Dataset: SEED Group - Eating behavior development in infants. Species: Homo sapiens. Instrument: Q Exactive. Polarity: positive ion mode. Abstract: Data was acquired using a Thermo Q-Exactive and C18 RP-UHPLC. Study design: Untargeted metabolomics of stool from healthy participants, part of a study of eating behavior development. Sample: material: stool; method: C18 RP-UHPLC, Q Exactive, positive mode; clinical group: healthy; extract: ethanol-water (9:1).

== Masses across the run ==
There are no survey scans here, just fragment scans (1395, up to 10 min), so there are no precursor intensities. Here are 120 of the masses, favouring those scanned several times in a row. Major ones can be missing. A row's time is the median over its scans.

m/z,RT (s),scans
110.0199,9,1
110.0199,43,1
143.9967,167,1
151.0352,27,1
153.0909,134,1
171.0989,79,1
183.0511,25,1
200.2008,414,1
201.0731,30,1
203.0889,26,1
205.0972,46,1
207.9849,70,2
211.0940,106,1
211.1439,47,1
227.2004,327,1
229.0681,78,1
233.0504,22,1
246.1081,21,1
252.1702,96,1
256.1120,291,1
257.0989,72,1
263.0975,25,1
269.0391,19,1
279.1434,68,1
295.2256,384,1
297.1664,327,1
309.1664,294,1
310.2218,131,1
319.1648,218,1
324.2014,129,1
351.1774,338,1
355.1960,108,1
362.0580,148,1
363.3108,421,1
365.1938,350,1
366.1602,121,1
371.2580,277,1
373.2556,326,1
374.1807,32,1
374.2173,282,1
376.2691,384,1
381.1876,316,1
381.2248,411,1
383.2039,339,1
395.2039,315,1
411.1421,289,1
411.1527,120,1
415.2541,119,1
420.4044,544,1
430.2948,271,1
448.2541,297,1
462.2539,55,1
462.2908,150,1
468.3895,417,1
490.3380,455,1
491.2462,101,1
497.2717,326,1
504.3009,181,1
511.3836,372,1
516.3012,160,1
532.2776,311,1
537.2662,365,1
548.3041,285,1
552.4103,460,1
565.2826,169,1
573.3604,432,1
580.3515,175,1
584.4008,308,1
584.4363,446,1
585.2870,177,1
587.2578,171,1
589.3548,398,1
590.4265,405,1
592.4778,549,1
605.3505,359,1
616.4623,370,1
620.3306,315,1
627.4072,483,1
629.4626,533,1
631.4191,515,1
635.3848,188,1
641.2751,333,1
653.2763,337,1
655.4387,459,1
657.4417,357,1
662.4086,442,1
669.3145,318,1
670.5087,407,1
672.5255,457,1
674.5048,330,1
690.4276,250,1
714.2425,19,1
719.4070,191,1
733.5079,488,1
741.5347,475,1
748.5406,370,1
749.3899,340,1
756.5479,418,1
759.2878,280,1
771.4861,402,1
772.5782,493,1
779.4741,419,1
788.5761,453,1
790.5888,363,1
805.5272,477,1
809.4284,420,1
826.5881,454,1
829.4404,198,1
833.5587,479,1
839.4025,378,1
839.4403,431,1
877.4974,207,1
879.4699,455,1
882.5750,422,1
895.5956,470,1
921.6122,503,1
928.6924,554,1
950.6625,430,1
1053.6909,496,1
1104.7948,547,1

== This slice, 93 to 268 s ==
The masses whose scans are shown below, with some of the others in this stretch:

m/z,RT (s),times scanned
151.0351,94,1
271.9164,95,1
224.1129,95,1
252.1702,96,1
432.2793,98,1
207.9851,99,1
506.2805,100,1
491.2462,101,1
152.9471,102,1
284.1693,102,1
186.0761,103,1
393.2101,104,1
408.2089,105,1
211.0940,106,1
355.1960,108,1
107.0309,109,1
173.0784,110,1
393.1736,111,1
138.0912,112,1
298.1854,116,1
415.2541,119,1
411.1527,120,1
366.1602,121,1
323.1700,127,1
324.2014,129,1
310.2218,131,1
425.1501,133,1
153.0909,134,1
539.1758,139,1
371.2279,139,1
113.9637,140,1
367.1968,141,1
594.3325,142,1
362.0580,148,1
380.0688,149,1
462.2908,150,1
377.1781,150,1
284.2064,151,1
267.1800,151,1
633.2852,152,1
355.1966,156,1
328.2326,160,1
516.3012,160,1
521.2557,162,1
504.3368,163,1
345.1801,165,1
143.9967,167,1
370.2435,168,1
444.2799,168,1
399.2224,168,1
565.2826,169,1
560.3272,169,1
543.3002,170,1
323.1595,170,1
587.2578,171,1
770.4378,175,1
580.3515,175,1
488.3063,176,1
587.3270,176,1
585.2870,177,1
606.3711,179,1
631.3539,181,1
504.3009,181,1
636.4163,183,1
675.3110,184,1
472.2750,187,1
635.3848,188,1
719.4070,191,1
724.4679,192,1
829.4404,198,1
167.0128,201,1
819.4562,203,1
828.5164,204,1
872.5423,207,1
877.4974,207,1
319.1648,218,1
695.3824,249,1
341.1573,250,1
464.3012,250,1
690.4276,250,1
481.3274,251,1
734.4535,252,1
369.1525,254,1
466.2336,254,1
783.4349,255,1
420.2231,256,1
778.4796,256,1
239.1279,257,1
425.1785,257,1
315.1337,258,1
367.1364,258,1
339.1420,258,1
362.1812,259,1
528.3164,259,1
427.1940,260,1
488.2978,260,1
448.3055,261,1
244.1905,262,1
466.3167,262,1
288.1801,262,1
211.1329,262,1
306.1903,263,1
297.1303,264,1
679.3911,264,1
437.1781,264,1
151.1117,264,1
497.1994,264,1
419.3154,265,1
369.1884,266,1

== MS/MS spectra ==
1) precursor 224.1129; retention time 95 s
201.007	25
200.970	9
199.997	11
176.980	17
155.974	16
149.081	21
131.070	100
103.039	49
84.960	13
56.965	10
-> Ion C8H18NO6+, likely [M+NH4]+ of C8H14O6; structure open.
Assigned peaks:
- 103.039 C4H7O3+
- 131.070 C6H11O3+
- 149.081 C6H13O4+

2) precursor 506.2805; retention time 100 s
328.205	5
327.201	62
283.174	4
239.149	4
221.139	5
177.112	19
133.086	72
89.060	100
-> Ion C20H44NO13+, likely [M+NH4]+ of C20H40O13; structure open. Likely class: Organooxygen compounds.
Ranked candidates for C20H40O13 [M+NH4]+:
- OCCOCCOCCOCCOCCOCCOCCOC1OC(CO)C(O)C(O)C1O (in silico), p=20%
- none of these, p=80%
Assigned peaks:
- 89.060 C4H9O2+
- 177.112 C8H17O4+
- 221.139 C10H21O5+
- 327.201 C14H31O8+

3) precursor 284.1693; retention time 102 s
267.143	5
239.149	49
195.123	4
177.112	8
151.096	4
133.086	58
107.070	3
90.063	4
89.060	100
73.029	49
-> Ion C11H26NO7+, likely [M+NH4]+ of C11H22O7; structure open.
Ranked candidates for C11H22O7 [M+NH4]+:
- O=COCCOCCOCCOCCOCCO (in silico), p=21%
- none of these, p=79%
Assigned peaks:
- 73.029 C3H5O2+
- 89.060 C4H9O2+
- 151.096 C6H15O4+
- 177.112 C8H17O4+
- 239.149 C10H23O6+
- 267.143 C11H23O7+

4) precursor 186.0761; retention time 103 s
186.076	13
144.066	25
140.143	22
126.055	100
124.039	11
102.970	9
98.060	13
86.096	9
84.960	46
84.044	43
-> The ion is C8H12NO4+.
Ranked candidates for C8H13NO5 [M+H-H2O]+:
- CC(=O)NC1C2OCC(O2)C(O)C1O, p=17%
- none of these, p=83%
Assigned peaks:
- 84.044 C4H6NO+
- 86.096 C5H12N+
- 98.060 C5H8NO+
- 124.039 C6H6NO2+
- 126.055 C6H8NO2+
- 144.066 C6H10NO3+
- 186.076 C8H12NO4+ precursor

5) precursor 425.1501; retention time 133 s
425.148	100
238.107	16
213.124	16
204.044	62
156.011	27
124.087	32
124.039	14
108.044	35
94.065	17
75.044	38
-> Ion C18H25N4O6S+, likely [M+H]+ of C18H24N4O6S; structure open.
Ranked candidates for C18H24N4O6S [M+H]+:
- Cc1cc(C)nc(NS(=O)(=O)c2ccc(NC3OC(C)C(O)C(O)C3O)cc2)n1 (in silico), p=21%
- none of these, p=79%
Assigned peaks:
- 75.044 C3H7O2+
- 94.065 C6H8N+
- 108.044 C6H6NO+
- 124.039 C6H6NO2+
- 124.087 C6H10N3+
- 156.011 C6H6NO2S+
- 238.107 C12H16NO4+
- 425.148 C18H25N4O6S+ precursor

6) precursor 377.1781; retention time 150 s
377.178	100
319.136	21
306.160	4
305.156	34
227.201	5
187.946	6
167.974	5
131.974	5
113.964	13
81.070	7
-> Ion C15H30NaO9+, likely [M+Na]+ of C15H30O9; structure open.
Ranked candidates for C15H30O9 [M+Na]+:
- O=C(O)CCOCCOCCOCCOCCOCCOCCO, p=13%
- none of these, p=87%
Assigned peaks:
- 81.070 C6H9+
- 305.156 C12H26NaO7+
- 319.136 C12H24NaO8+
- 377.178 C15H30NaO9+ precursor

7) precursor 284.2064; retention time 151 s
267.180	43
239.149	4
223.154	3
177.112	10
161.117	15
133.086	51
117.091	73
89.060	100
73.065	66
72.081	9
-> Tentatively 3,6,9,12,15-Pentaoxaheptadecan-1-ol, CCOCCOCCOCCOCCOCCO (C12H26O6, [M+NH4]+).
Ranked candidates for C12H26O6 [M+NH4]+:
- 3,6,9,12,15-Pentaoxaheptadecan-1-ol, CCOCCOCCOCCOCCOCCO, p=62%
- none of these, p=38%
Assigned peaks:
- 73.065 C4H9O+
- 89.060 C4H9O2+
- 117.091 C6H13O2+
- 239.149 C10H23O6+
- 267.180 C12H27O6+

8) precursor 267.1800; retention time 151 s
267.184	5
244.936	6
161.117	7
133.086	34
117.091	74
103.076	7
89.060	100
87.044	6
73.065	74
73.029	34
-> Elutes with scan 7, and together they fit one molecule, C12H26O6, as [M+NH4]+ there and [M+H]+ here. The ion is then C12H27O6+.
Assigned peaks:
- 73.029 C3H5O2+
- 73.065 C4H9O+
- 87.044 C4H7O2+
- 89.060 C4H9O2+
- 103.076 C5H11O2+
- 117.091 C6H13O2+
- 161.117 C8H17O3+

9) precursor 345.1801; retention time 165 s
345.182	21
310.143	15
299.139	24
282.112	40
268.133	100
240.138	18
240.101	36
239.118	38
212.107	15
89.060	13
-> The ion is C19H25N2O4+.
Assigned peaks:
- 212.107 C14H14NO+
- 239.118 C15H15N2O+
- 240.101 C15H14NO2+
- 240.138 C16H18NO+
- 268.133 C17H18NO2+
- 282.112 C17H16NO3+
- 299.139 C17H19N2O3+
- 310.143 C19H20NO3+
- 345.182 C19H25N2O4+ precursor

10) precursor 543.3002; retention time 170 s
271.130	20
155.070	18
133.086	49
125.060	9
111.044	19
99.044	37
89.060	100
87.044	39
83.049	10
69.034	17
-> The ion is C24H47O13+.
Assigned peaks:
- 69.034 C4H5O+
- 83.049 C5H7O+
- 87.044 C4H7O2+
- 89.060 C4H9O2+
- 99.044 C5H7O2+
- 111.044 C6H7O2+
- 125.060 C7H9O2+
- 155.070 C8H11O3+

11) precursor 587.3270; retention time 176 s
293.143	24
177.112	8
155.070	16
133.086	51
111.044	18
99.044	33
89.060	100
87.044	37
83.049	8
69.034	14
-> The ion is C26H51O14+.
Assigned peaks:
- 69.034 C4H5O+
- 83.049 C5H7O+
- 87.044 C4H7O2+
- 89.060 C4H9O2+
- 99.044 C5H7O2+
- 111.044 C6H7O2+
- 155.070 C8H11O3+
- 177.112 C8H17O4+

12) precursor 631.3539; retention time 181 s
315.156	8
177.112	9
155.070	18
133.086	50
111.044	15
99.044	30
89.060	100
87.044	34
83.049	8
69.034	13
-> The ion is C28H55O15+.
Assigned peaks:
- 69.034 C4H5O+
- 83.049 C5H7O+
- 87.044 C4H7O2+
- 89.060 C4H9O2+
- 99.044 C5H7O2+
- 111.044 C6H7O2+
- 155.070 C8H11O3+
- 177.112 C8H17O4+

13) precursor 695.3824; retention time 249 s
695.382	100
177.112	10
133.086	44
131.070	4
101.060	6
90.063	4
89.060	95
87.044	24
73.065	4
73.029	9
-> Ion C31H60NaO15+, likely [M+Na]+ of C31H60O15; structure open. Another ion of the same compound would help confirm this.
Assigned peaks:
- 73.029 C3H5O2+
- 73.065 C4H9O+
- 87.044 C4H7O2+
- 89.060 C4H9O2+
- 101.060 C5H9O2+
- 131.070 C6H11O3+
- 177.112 C8H17O4+
- 695.382 C31H60NaO15+ precursor

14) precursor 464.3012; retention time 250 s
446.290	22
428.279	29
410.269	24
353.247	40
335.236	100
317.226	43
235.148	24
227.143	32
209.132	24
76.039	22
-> Level 3: related to the [M+H]+ ion of glycocholic acid, CC(CCC(=O)NCC(=O)O)C1CCC2C3C(O)CC4CC(O)CCC4(C)C3CC(O)C12C, with -H2 (-2.0157 Da). That gives C26H41NO6 ([M+H]+). Likely change: two fewer hydrogens (one more ring or double bond). The link is tentative.
Assigned peaks:
- 76.039 C2H6NO2+
- 209.132 C16H17+
- 227.143 C16H19O+
- 235.148 C18H19+
- 317.226 C24H29+
- 335.236 C24H31O+
- 353.247 C24H33O2+
- 410.269 C26H36NO3+
- 428.279 C26H38NO4+
- 446.290 C26H40NO5+

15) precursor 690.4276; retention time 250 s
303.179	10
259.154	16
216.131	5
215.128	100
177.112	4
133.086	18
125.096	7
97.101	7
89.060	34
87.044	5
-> Appears at about the same time as scan 13, and together they fit one molecule, C31H60O15, as [M+Na]+ there and [M+NH4]+ here. That would make the ion C31H64NO15+.
Ranked candidates for C31H60O15 [M+NH4]+:
- O=C(O)CCCCCCCC(=O)OCCOCCOCCOCCOCCOCCOCCOCCOCCOCCOCCO (in silico), p=20%
- none of these, p=80%
Assigned peaks:
- 87.044 C4H7O2+
- 89.060 C4H9O2+
- 97.101 C7H13+
- 125.096 C8H13O+
- 177.112 C8H17O4+
- 215.128 C11H19O4+
- 259.154 C13H23O5+
- 303.179 C15H27O6+

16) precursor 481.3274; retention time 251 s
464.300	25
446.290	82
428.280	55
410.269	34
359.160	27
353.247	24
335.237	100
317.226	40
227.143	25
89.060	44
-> Appears at about the same time as scan 14, and the two masses fit one molecule, C26H41NO6, as [M+H]+ there and [M+NH4]+ here. Tentatively 7-oxo-glycodeoxycholate, CC(CCC(=O)NCC(=O)O)C1CCC2C3C(=O)CC4CC(O)CCC4(C)C3CC(O)C12C (C26H41NO6, [M+NH4]+).
Ranked candidates for C26H41NO6 [M+NH4]+:
- 7-oxo-glycodeoxycholate, CC(CCC(=O)NCC(=O)O)C1CCC2C3C(=O)CC4CC(O)CCC4(C)C3CC(O)C12C, p=58%
- none of these, p=42%
Assigned peaks:
- 227.143 C16H19O+
- 317.226 C24H29+
- 335.237 C24H31O+
- 353.247 C24H33O2+
- 410.269 C26H36NO3+
- 428.280 C26H38NO4+
- 446.290 C26H40NO5+
- 464.300 C26H42NO6+

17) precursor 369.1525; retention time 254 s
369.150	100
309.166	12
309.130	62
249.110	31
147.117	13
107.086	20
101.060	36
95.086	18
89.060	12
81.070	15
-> Ion C16H26NaO8+, likely [M+Na]+ of C16H26O8; structure open.
Assigned peaks:
- 81.070 C6H9+
- 89.060 C4H9O2+
- 95.086 C7H11+
- 101.060 C5H9O2+
- 107.086 C8H11+
- 147.117 C11H15+
- 249.110 C12H18NaO4+
- 309.130 C14H22NaO6+
- 369.150 C16H26NaO8+ precursor

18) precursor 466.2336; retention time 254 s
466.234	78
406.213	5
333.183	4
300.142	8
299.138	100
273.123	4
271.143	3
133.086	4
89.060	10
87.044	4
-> The ion is C26H32N3O5+.
Assigned peaks:
- 299.138 C17H19N2O3+
- 406.213 C24H28N3O3+
- 466.234 C26H32N3O5+ precursor

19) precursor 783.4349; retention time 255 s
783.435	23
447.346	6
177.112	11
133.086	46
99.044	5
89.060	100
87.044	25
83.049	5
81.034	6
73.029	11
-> Ion C35H68NaO17+, likely [M+Na]+ of C35H68O17; structure open. Another ion of the same compound would help confirm this.
Assigned peaks:
- 73.029 C3H5O2+
- 81.034 C5H5O+
- 83.049 C5H7O+
- 87.044 C4H7O2+
- 89.060 C4H9O2+
- 99.044 C5H7O2+
- 177.112 C8H17O4+
- 447.346 C26H48NaO4+
- 783.435 C35H68NaO17+ precursor

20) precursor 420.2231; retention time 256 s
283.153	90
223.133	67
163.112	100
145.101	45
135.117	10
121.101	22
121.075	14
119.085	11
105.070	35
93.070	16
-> Ion C19H34NO9+, likely [M+NH4]+ of C19H30O9; structure open.
Ranked candidates for C19H30O9 [M+NH4]+:
- CC(=O)OCC(OC(C)=O)C(OC(C)=O)C1OC(C)(C)CC(OC(C)=O)C1C, p=7%
- CCC(OC(C)=O)C(C)C1OC(OC(C)=O)(C(=O)OC)CC(OC(C)=O)C1C, p=3%
- none of these, p=90%
Assigned peaks:
- 93.070 C7H9+
- 105.070 C8H9+
- 119.085 C9H11+
- 121.101 C9H13+
- 135.117 C10H15+
- 145.101 C11H13+
- 163.112 C11H15O+
- 223.133 C13H19O3+
- 283.153 C15H23O5+

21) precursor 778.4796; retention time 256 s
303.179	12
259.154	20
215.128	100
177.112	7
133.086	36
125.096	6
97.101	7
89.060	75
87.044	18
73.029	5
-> Appears at about the same time as scan 19, and together they fit one molecule, C35H68O17, as [M+Na]+ there and [M+NH4]+ here. The ion is then C35H72NO17+.
Ranked candidates for C35H68O17 [M+NH4]+:
- O=C(O)CCCCCCCC(=O)OCCOCCOCCOCCOCCOCCOCCOCCOCCOCCOCCOCCOCCO (in silico), p=22%
- none of these, p=78%
Assigned peaks:
- 73.029 C3H5O2+
- 87.044 C4H7O2+
- 89.060 C4H9O2+
- 97.101 C7H13+
- 125.096 C8H13O+
- 177.112 C8H17O4+
- 215.128 C11H19O4+
- 259.154 C13H23O5+
- 303.179 C15H27O6+

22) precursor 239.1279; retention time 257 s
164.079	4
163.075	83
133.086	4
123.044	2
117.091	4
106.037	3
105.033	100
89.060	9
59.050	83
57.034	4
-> Ion C13H19O4+, likely [M+H]+ of C13H18O4; structure open.
Ranked candidates for C13H18O4 [M+H]+:
- 2-[2-(2-methoxyethoxy)ethoxy]-1-phenylethanone, COCCOCCOCC(=O)c1ccccc1, p=14%
- 1-(2-hydroxypropoxy)propan-2-yl benzoate, CC(O)COCC(C)OC(=O)c1ccccc1, p=9%
- none of these, p=77%
Assigned peaks:
- 57.034 C3H5O+
- 59.050 C3H7O+
- 89.060 C4H9O2+
- 105.033 C7H5O+
- 163.075 C10H11O2+

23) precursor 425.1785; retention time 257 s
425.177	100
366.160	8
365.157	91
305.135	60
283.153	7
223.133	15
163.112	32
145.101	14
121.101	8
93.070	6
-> Elutes with scan 20, and together they fit one molecule, C19H30O9, as [M+NH4]+ there and [M+Na]+ here. The ion is then C19H30NaO9+.
Ranked candidates for C19H30O9 [M+Na]+:
- CCC(OC(C)=O)C(C)C1OC(OC(C)=O)(C(=O)OC)CC(OC(C)=O)C1C, p=7%
- CC(=O)OCC(OC(C)=O)C(OC(C)=O)C1OC(C)(C)CC(OC(C)=O)C1C, p=5%
- CCC(OC(C)=O)C(OC(C)=O)C1OC(C)(C(=O)OC)CC(OC(C)=O)C1C, p=4%
- CCC(OC(C)=O)C(OC(C)=O)C1OC(OC(C)=O)(C(=O)OC)CC(C)C1C, p=4%
- none of these, p=80%
Assigned peaks:
- 93.070 C7H9+
- 121.101 C9H13+
- 145.101 C11H13+
- 163.112 C11H15O+
- 223.133 C13H19O3+
- 283.153 C15H23O5+
- 305.135 C15H22NaO5+
- 365.157 C17H26NaO7+
- 425.177 C19H30NaO9+ precursor

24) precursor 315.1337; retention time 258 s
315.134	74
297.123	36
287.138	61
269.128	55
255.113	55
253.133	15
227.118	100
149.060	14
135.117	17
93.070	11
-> Ion C17H19N2O4+, likely [M+H]+ of C17H18N2O4; structure open.
Ranked candidates for C17H18N2O4 [M+H]+:
- C=CC1=C(C)C(=O)NC1=Cc1[nH]c(C=O)c(CCC(=O)O)c1C, p=14%
- C=CC1=C(C)C(=Cc2[nH]c(C=O)c(CCC(=O)O)c2C)NC1=O, p=6%
- none of these, p=80%
Assigned peaks:
- 93.070 C7H9+
- 135.117 C10H15+
- 149.060 C9H9O2+
- 227.118 C14H15N2O+
- 253.133 C16H17N2O+
- 255.113 C15H15N2O2+
- 269.128 C16H17N2O2+
- 287.138 C16H19N2O3+
- 297.123 C17H17N2O3+
- 315.134 C17H19N2O4+ precursor

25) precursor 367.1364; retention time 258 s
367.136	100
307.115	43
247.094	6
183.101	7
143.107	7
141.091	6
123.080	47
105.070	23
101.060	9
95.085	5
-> Ion C16H24NaO8+, likely [M+Na]+ of C16H24O8; structure open. Likely class: Carboxylic acids and derivatives.
Ranked candidates for C16H24O8 [M+Na]+:
- CC(=O)OC1C(C)C(C)C(OC(C)=O)C(OC(C)=O)C1OC(C)=O, p=25%
- [(2R,3S)-2,3,5-triacetyloxyoct-7-enyl] acetate, C=CCC(CC(OC(C)=O)C(COC(C)=O)OC(C)=O)OC(C)=O, p=6%
- (2,3,4-triacetyloxy-5-methylcyclohexyl)methyl acetate, CC(=O)OCC1CC(C)C(OC(C)=O)C(OC(C)=O)C1OC(C)=O, p=5%
- [(1R,2S,5R,6S)-2,5,6-triacetyloxycyclooctyl] acetate, CC(=O)OC1CCC(OC(C)=O)C(OC(C)=O)CCC1OC(C)=O, p=4%
- none of these, p=60%
Assigned peaks:
- 95.085 C7H11+
- 101.060 C5H9O2+
- 105.070 C8H9+
- 123.080 C8H11O+
- 141.091 C8H13O2+
- 143.107 C8H15O2+
- 183.101 C10H15O3+
- 247.094 C12H16NaO4+
- 307.115 C14H20NaO6+
- 367.136 C16H24NaO8+ precursor

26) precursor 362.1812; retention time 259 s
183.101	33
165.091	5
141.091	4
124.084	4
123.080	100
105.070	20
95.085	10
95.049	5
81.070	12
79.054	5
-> Elutes with scan 25, and the two masses fit one molecule, C16H24O8, as [M+Na]+ there and [M+NH4]+ here. The ion is then C16H28NO8+.
Assigned peaks:
- 79.054 C6H7+
- 81.070 C6H9+
- 95.049 C6H7O+
- 95.085 C7H11+
- 105.070 C8H9+
- 123.080 C8H11O+
- 141.091 C8H13O2+
- 165.091 C10H13O2+
- 183.101 C10H15O3+

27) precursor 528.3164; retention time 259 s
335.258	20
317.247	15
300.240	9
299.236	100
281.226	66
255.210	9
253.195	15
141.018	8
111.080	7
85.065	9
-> Ion C27H46NO9+, likely [M+NH4]+ of C27H42O9; structure open. Likely class: Steroids and steroid derivatives.
Assigned peaks:
- 85.065 C5H9O+
- 111.080 C7H11O+
- 141.018 C6H5O4+
- 253.195 C19H25+
- 255.210 C19H27+
- 281.226 C21H29+
- 299.236 C21H31O+
- 317.247 C21H33O2+
- 335.258 C21H35O3+

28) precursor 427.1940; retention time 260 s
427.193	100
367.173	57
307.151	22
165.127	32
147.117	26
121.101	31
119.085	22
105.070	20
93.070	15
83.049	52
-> Ion C19H32NaO9+, likely [M+Na]+ of C19H32O9; structure open.
Assigned peaks:
- 83.049 C5H7O+
- 93.070 C7H9+
- 105.070 C8H9+
- 119.085 C9H11+
- 121.101 C9H13+
- 147.117 C11H15+
- 165.127 C11H17O+
- 307.151 C15H24NaO5+
- 367.173 C17H28NaO7+
- 427.193 C19H32NaO9+ precursor

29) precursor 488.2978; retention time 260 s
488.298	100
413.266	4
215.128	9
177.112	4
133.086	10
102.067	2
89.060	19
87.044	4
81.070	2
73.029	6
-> Ion C26H43NNaO6+, likely [M+Na]+ of C26H43NO6; structure open.
Assigned peaks:
- 73.029 C3H5O2+
- 81.070 C6H9+
- 87.044 C4H7O2+
- 215.128 C11H19O4+
- 413.266 C24H38NaO4+
- 488.298 C26H43NNaO6+ precursor

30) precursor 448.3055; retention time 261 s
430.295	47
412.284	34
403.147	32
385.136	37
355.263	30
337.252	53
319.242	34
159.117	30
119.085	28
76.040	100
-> Ion C26H42NO5+, likely [M+H]+ of C26H41NO5; structure open.
Ranked candidates for C26H41NO5 [M+H]+:
- 7-oxo-glycolithocholate, CC(CCC(=O)NCC(=O)O)C1CCC2C3C(=O)CC4CC(O)CCC4(C)C3CCC12C, p=18%
- CC(CCC(=O)NCC(=O)O)C1CCC2C3CC(=O)C4CC(O)CCC4(C)C3CCC12C (in silico), p=3%
- none of these, p=79%
Assigned peaks:
- 76.040 C2H6NO2+
- 119.085 C9H11+
- 159.117 C12H15+
- 319.242 C24H31+
- 337.252 C24H33O+
- 355.263 C24H35O2+
- 412.284 C26H38NO3+
- 430.295 C26H40NO4+

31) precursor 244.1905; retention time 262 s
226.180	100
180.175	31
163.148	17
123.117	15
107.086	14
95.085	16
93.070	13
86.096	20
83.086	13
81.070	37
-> Ion C13H26NO3+, likely [M+H]+ of C13H25NO3; structure open.
Ranked candidates for C13H25NO3 [M+H]+:
- 13-amino-13-oxotridecanoic acid, NC(=O)CCCCCCCCCCCC(=O)O (in silico), p=21%
- none of these, p=79%
Assigned peaks:
- 81.070 C6H9+
- 83.086 C6H11+
- 86.096 C5H12N+
- 93.070 C7H9+
- 95.085 C7H11+
- 107.086 C8H11+
- 123.117 C9H15+
- 163.148 C12H19+
- 180.175 C12H22N+
- 226.180 C13H24NO2+

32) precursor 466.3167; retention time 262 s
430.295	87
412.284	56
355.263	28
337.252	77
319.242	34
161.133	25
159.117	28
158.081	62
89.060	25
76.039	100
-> Comes out with scan 29, and together they fit one molecule, C26H43NO6, as [M+Na]+ there and [M+H]+ here. Tentatively glycohyocholic acid, CC(CCC(=O)NCC(=O)O)C1CCC2C3C(O)C(O)C4CC(O)CCC4(C)C3CCC12C (C26H43NO6, [M+H]+).
Ranked candidates for C26H43NO6 [M+H]+:
- glycohyocholic acid, CC(CCC(=O)NCC(=O)O)C1CCC2C3C(O)C(O)C4CC(O)CCC4(C)C3CCC12C, p=68%
- none of these, p=32%
Assigned peaks:
- 76.039 C2H6NO2+
- 158.081 C7H12NO3+
- 159.117 C12H15+
- 161.133 C12H17+
- 319.242 C24H31+
- 337.252 C24H33O+
- 355.263 C24H35O2+
- 412.284 C26H38NO3+
- 430.295 C26H40NO4+

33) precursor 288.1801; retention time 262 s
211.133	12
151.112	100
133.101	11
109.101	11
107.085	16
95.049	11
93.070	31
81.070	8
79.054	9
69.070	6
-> Ion C14H26NO5+, likely [M+NH4]+ of C14H22O5; structure open.
Assigned peaks:
- 69.070 C5H9+
- 79.054 C6H7+
- 81.070 C6H9+
- 93.070 C7H9+
- 95.049 C6H7O+
- 107.085 C8H11+
- 109.101 C8H13+
- 151.112 C10H15O+
- 211.133 C12H19O3+

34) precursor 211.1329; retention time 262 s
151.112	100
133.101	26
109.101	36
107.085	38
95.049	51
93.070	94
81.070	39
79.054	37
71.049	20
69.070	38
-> The ion is C12H19O3+.
Assigned peaks:
- 69.070 C5H9+
- 71.049 C4H7O+
- 79.054 C6H7+
- 81.070 C6H9+
- 93.070 C7H9+
- 95.049 C6H7O+
- 107.085 C8H11+
- 109.101 C8H13+
- 151.112 C10H15O+

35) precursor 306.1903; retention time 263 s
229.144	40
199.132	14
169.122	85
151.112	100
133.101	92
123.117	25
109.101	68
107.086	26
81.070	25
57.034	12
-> Ion C14H28NO6+, likely [M+NH4]+ of C14H24O6; structure open.
Assigned peaks:
- 57.034 C3H5O+
- 81.070 C6H9+
- 107.086 C8H11+
- 109.101 C8H13+
- 123.117 C9H15+
- 151.112 C10H15O+
- 169.122 C10H17O2+
- 199.132 C11H19O3+
- 229.144 C12H21O4+

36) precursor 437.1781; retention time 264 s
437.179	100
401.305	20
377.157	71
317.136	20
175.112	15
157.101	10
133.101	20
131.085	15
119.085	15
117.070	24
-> Ion C20H30NaO9+, likely [M+Na]+ of C20H30O9; structure open.
Assigned peaks:
- 117.070 C9H9+
- 119.085 C9H11+
- 131.085 C10H11+
- 157.101 C12H13+
- 175.112 C12H15O+
- 317.136 C16H22NaO5+
- 377.157 C18H26NaO7+
- 437.179 C20H30NaO9+ precursor

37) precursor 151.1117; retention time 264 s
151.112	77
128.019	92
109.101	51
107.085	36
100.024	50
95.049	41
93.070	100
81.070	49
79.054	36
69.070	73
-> The ion is C10H15O+.
Assigned peaks:
- 69.070 C5H9+
- 79.054 C6H7+
- 81.070 C6H9+
- 93.070 C7H9+
- 95.049 C6H7O+
- 107.085 C8H11+
- 109.101 C8H13+
- 151.112 C10H15O+ precursor

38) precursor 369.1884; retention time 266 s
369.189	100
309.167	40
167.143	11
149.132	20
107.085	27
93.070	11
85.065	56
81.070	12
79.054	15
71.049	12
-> Ion C17H30NaO7+, likely [M+Na]+ of C17H30O7; structure open.
Assigned peaks:
- 71.049 C4H7O+
- 79.054 C6H7+
- 81.070 C6H9+
- 85.065 C5H9O+
- 93.070 C7H9+
- 107.085 C8H11+
- 149.132 C11H17+
- 167.143 C11H19O+
- 309.167 C15H26NaO5+
- 369.189 C17H30NaO7+ precursor

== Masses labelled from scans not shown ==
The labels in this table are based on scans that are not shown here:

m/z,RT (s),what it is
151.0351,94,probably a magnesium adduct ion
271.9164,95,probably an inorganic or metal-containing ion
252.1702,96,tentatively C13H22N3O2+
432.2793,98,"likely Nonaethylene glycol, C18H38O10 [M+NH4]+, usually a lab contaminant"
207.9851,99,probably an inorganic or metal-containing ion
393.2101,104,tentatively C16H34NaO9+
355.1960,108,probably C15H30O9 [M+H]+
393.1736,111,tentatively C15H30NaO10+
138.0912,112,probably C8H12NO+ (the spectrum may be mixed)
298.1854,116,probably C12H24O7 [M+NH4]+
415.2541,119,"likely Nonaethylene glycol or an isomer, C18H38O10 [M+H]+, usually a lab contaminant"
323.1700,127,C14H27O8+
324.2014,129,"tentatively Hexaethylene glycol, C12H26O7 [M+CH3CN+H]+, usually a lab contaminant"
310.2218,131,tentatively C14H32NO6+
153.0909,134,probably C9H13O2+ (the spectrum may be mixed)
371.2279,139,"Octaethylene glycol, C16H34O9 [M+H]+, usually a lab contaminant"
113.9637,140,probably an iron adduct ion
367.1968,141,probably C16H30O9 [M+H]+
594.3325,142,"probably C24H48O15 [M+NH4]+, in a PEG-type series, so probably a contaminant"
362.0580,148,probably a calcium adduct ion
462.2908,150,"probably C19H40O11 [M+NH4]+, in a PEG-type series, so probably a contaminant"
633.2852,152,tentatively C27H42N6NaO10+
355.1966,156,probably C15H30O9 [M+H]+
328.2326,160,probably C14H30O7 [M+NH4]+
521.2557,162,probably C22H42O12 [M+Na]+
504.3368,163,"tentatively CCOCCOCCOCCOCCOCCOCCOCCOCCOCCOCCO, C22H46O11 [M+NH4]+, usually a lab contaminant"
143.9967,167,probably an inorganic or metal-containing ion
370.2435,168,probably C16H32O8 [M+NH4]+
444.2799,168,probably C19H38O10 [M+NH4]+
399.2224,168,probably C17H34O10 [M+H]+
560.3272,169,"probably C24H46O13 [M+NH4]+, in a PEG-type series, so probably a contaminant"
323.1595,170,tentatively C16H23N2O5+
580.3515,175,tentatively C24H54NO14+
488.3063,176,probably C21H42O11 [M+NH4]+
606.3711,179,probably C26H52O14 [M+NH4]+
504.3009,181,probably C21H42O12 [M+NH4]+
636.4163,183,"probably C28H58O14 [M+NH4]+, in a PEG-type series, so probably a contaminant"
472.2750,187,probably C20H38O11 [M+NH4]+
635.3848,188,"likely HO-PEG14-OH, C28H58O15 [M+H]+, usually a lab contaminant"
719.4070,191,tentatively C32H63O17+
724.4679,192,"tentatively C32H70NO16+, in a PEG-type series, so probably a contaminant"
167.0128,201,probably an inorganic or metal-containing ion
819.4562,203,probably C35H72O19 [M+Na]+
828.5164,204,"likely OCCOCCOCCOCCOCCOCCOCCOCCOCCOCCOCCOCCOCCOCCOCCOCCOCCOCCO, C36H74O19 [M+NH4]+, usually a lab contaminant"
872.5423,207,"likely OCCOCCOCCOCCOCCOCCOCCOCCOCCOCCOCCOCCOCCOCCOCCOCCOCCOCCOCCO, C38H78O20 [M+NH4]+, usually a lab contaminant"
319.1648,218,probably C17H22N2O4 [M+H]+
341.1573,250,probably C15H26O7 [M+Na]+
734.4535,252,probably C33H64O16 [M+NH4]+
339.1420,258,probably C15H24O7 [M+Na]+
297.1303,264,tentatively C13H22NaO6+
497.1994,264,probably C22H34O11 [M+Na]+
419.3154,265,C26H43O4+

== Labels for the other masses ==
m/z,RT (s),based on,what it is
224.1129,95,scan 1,probably C8H14O6 [M+NH4]+
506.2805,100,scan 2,probably C20H40O13 [M+NH4]+
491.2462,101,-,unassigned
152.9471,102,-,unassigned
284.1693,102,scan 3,probably C11H22O7 [M+NH4]+
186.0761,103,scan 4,C8H12NO4+
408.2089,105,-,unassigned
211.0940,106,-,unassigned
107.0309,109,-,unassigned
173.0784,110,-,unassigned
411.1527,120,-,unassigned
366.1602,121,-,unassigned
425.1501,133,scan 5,probably C18H24N4O6S [M+H]+
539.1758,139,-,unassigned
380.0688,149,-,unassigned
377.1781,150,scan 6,probably C15H30O9 [M+Na]+
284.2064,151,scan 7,"tentatively 3,6,9,12,15-Pentaoxaheptadecan-1-ol, C12H26O6 [M+NH4]+, usually a lab contaminant"
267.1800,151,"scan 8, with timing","probably [M+H]+ of the molecule that gives 284.2064 (tentatively 3,6,9,12,15-Pentaoxaheptadecan-1-ol), usually a lab contaminant"
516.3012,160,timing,probably [M+NH4]+ of the molecule that gives 521.2557 (C22H42O12)
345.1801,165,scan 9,C19H25N2O4+
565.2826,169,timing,"probably [M+Na]+ of the molecule that gives 560.3272 (C24H46O13), in a PEG-type series, so probably a contaminant"
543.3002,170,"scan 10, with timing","probably [M+H]+ of the molecule that gives 560.3272 (C24H46O13), in a PEG-type series, so probably a contaminant"
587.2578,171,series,"probably a PEG-type polymer or detergent, one of a series with steps of C2H4O"
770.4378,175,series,"probably a PEG-type polymer or detergent, one of a series with steps of C2H4O"
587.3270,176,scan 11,C26H51O14+
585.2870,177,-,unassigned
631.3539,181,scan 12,C28H55O15+
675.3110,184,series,"probably a PEG-type polymer or detergent, one of a series with steps of C2H4O"
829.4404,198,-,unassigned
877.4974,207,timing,"probably [M+Na]+ of the molecule that gives 872.5423 (C38H78O20), usually a lab contaminant"
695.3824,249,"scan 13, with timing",probably [M+Na]+ of the molecule that gives 690.4276 (C31H60O15)
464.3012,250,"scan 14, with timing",probably [M+H]+ of the molecule that gives 481.3274 (tentatively 7-oxo-glycodeoxycholate)
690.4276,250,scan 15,probably C31H60O15 [M+NH4]+
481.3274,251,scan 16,"tentatively 7-oxo-glycodeoxycholate, C26H41NO6 [M+NH4]+"
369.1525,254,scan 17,probably C16H26O8 [M+Na]+
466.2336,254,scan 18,C26H32N3O5+
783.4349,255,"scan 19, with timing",probably [M+Na]+ of the molecule that gives 778.4796 (C35H68O17)
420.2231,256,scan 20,probably C19H30O9 [M+NH4]+
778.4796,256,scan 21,probably C35H68O17 [M+NH4]+
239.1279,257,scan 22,probably C13H18O4 [M+H]+
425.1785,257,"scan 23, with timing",probably [M+Na]+ of the molecule that gives 420.2231 (C19H30O9)
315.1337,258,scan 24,probably C17H18N2O4 [M+H]+
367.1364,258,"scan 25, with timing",probably [M+Na]+ of the molecule that gives 362.1812 (C16H24O8)
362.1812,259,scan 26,probably C16H24O8 [M+NH4]+
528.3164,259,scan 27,probably C27H42O9 [M+NH4]+
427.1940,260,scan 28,probably C19H32O9 [M+Na]+
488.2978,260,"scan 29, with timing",probably [M+Na]+ of the molecule that gives 466.3167 (tentatively glycohyocholic acid)
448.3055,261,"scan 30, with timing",probably [M+H-H2O]+ of the molecule that gives 466.3167 (tentatively glycohyocholic acid)
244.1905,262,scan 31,probably C13H25NO3 [M+H]+
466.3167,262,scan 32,"tentatively glycohyocholic acid, C26H43NO6 [M+H]+"
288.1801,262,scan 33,probably C14H22O5 [M+NH4]+
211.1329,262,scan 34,C12H19O3+
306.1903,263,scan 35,probably C14H24O6 [M+NH4]+
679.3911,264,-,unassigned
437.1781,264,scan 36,probably C20H30O9 [M+Na]+
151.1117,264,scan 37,C10H15O+
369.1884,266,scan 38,probably C17H30O7 [M+Na]+

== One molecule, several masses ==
- At 151 s, 2 masses probably come from one molecule, tentatively 3,6,9,12,15-Pentaoxaheptadecan-1-ol (C12H26O6), usually a lab contaminant: 284.2064 [M+NH4]+ and 267.1800 [M+H]+.
- At 162 s, 2 masses probably come from one molecule, C22H42O12: 521.2557 [M+Na]+ and 516.3012 [M+NH4]+.
- At 169 s, 3 masses probably come from one molecule, C24H46O13, in a PEG-type series, so probably a contaminant: 560.3272 [M+NH4]+, 543.3002 [M+H]+ and 565.2826 [M+Na]+.
- At 207 s, 2 masses probably come from one molecule, likely OCCOCCOCCOCCOCCOCCOCCOCCOCCOCCOCCOCCOCCOCCOCCOCCOCCOCCOCCO (C38H78O20), usually a lab contaminant: 872.5423 [M+NH4]+ and 877.4974 [M+Na]+.
- At 250 s, 2 masses probably come from one molecule, C31H60O15: 690.4276 [M+NH4]+ and 695.3824 [M+Na]+.
- At 251 s, 2 masses probably come from one molecule, tentatively 7-oxo-glycodeoxycholate (C26H41NO6): 481.3274 [M+NH4]+ and 464.3012 [M+H]+.
- At 256 s, 2 masses probably come from one molecule, C19H30O9: 420.2231 [M+NH4]+ and 425.1785 [M+Na]+.
- At 256 s, 2 masses probably come from one molecule, C35H68O17: 778.4796 [M+NH4]+ and 783.4349 [M+Na]+.
- At 259 s, 2 masses probably come from one molecule, C16H24O8: 362.1812 [M+NH4]+ and 367.1364 [M+Na]+.
- At 262 s, 3 masses probably come from one molecule, tentatively glycohyocholic acid (C26H43NO6): 466.3167 [M+H]+, 488.2978 [M+Na]+ and 448.3055 [M+H-H2O]+.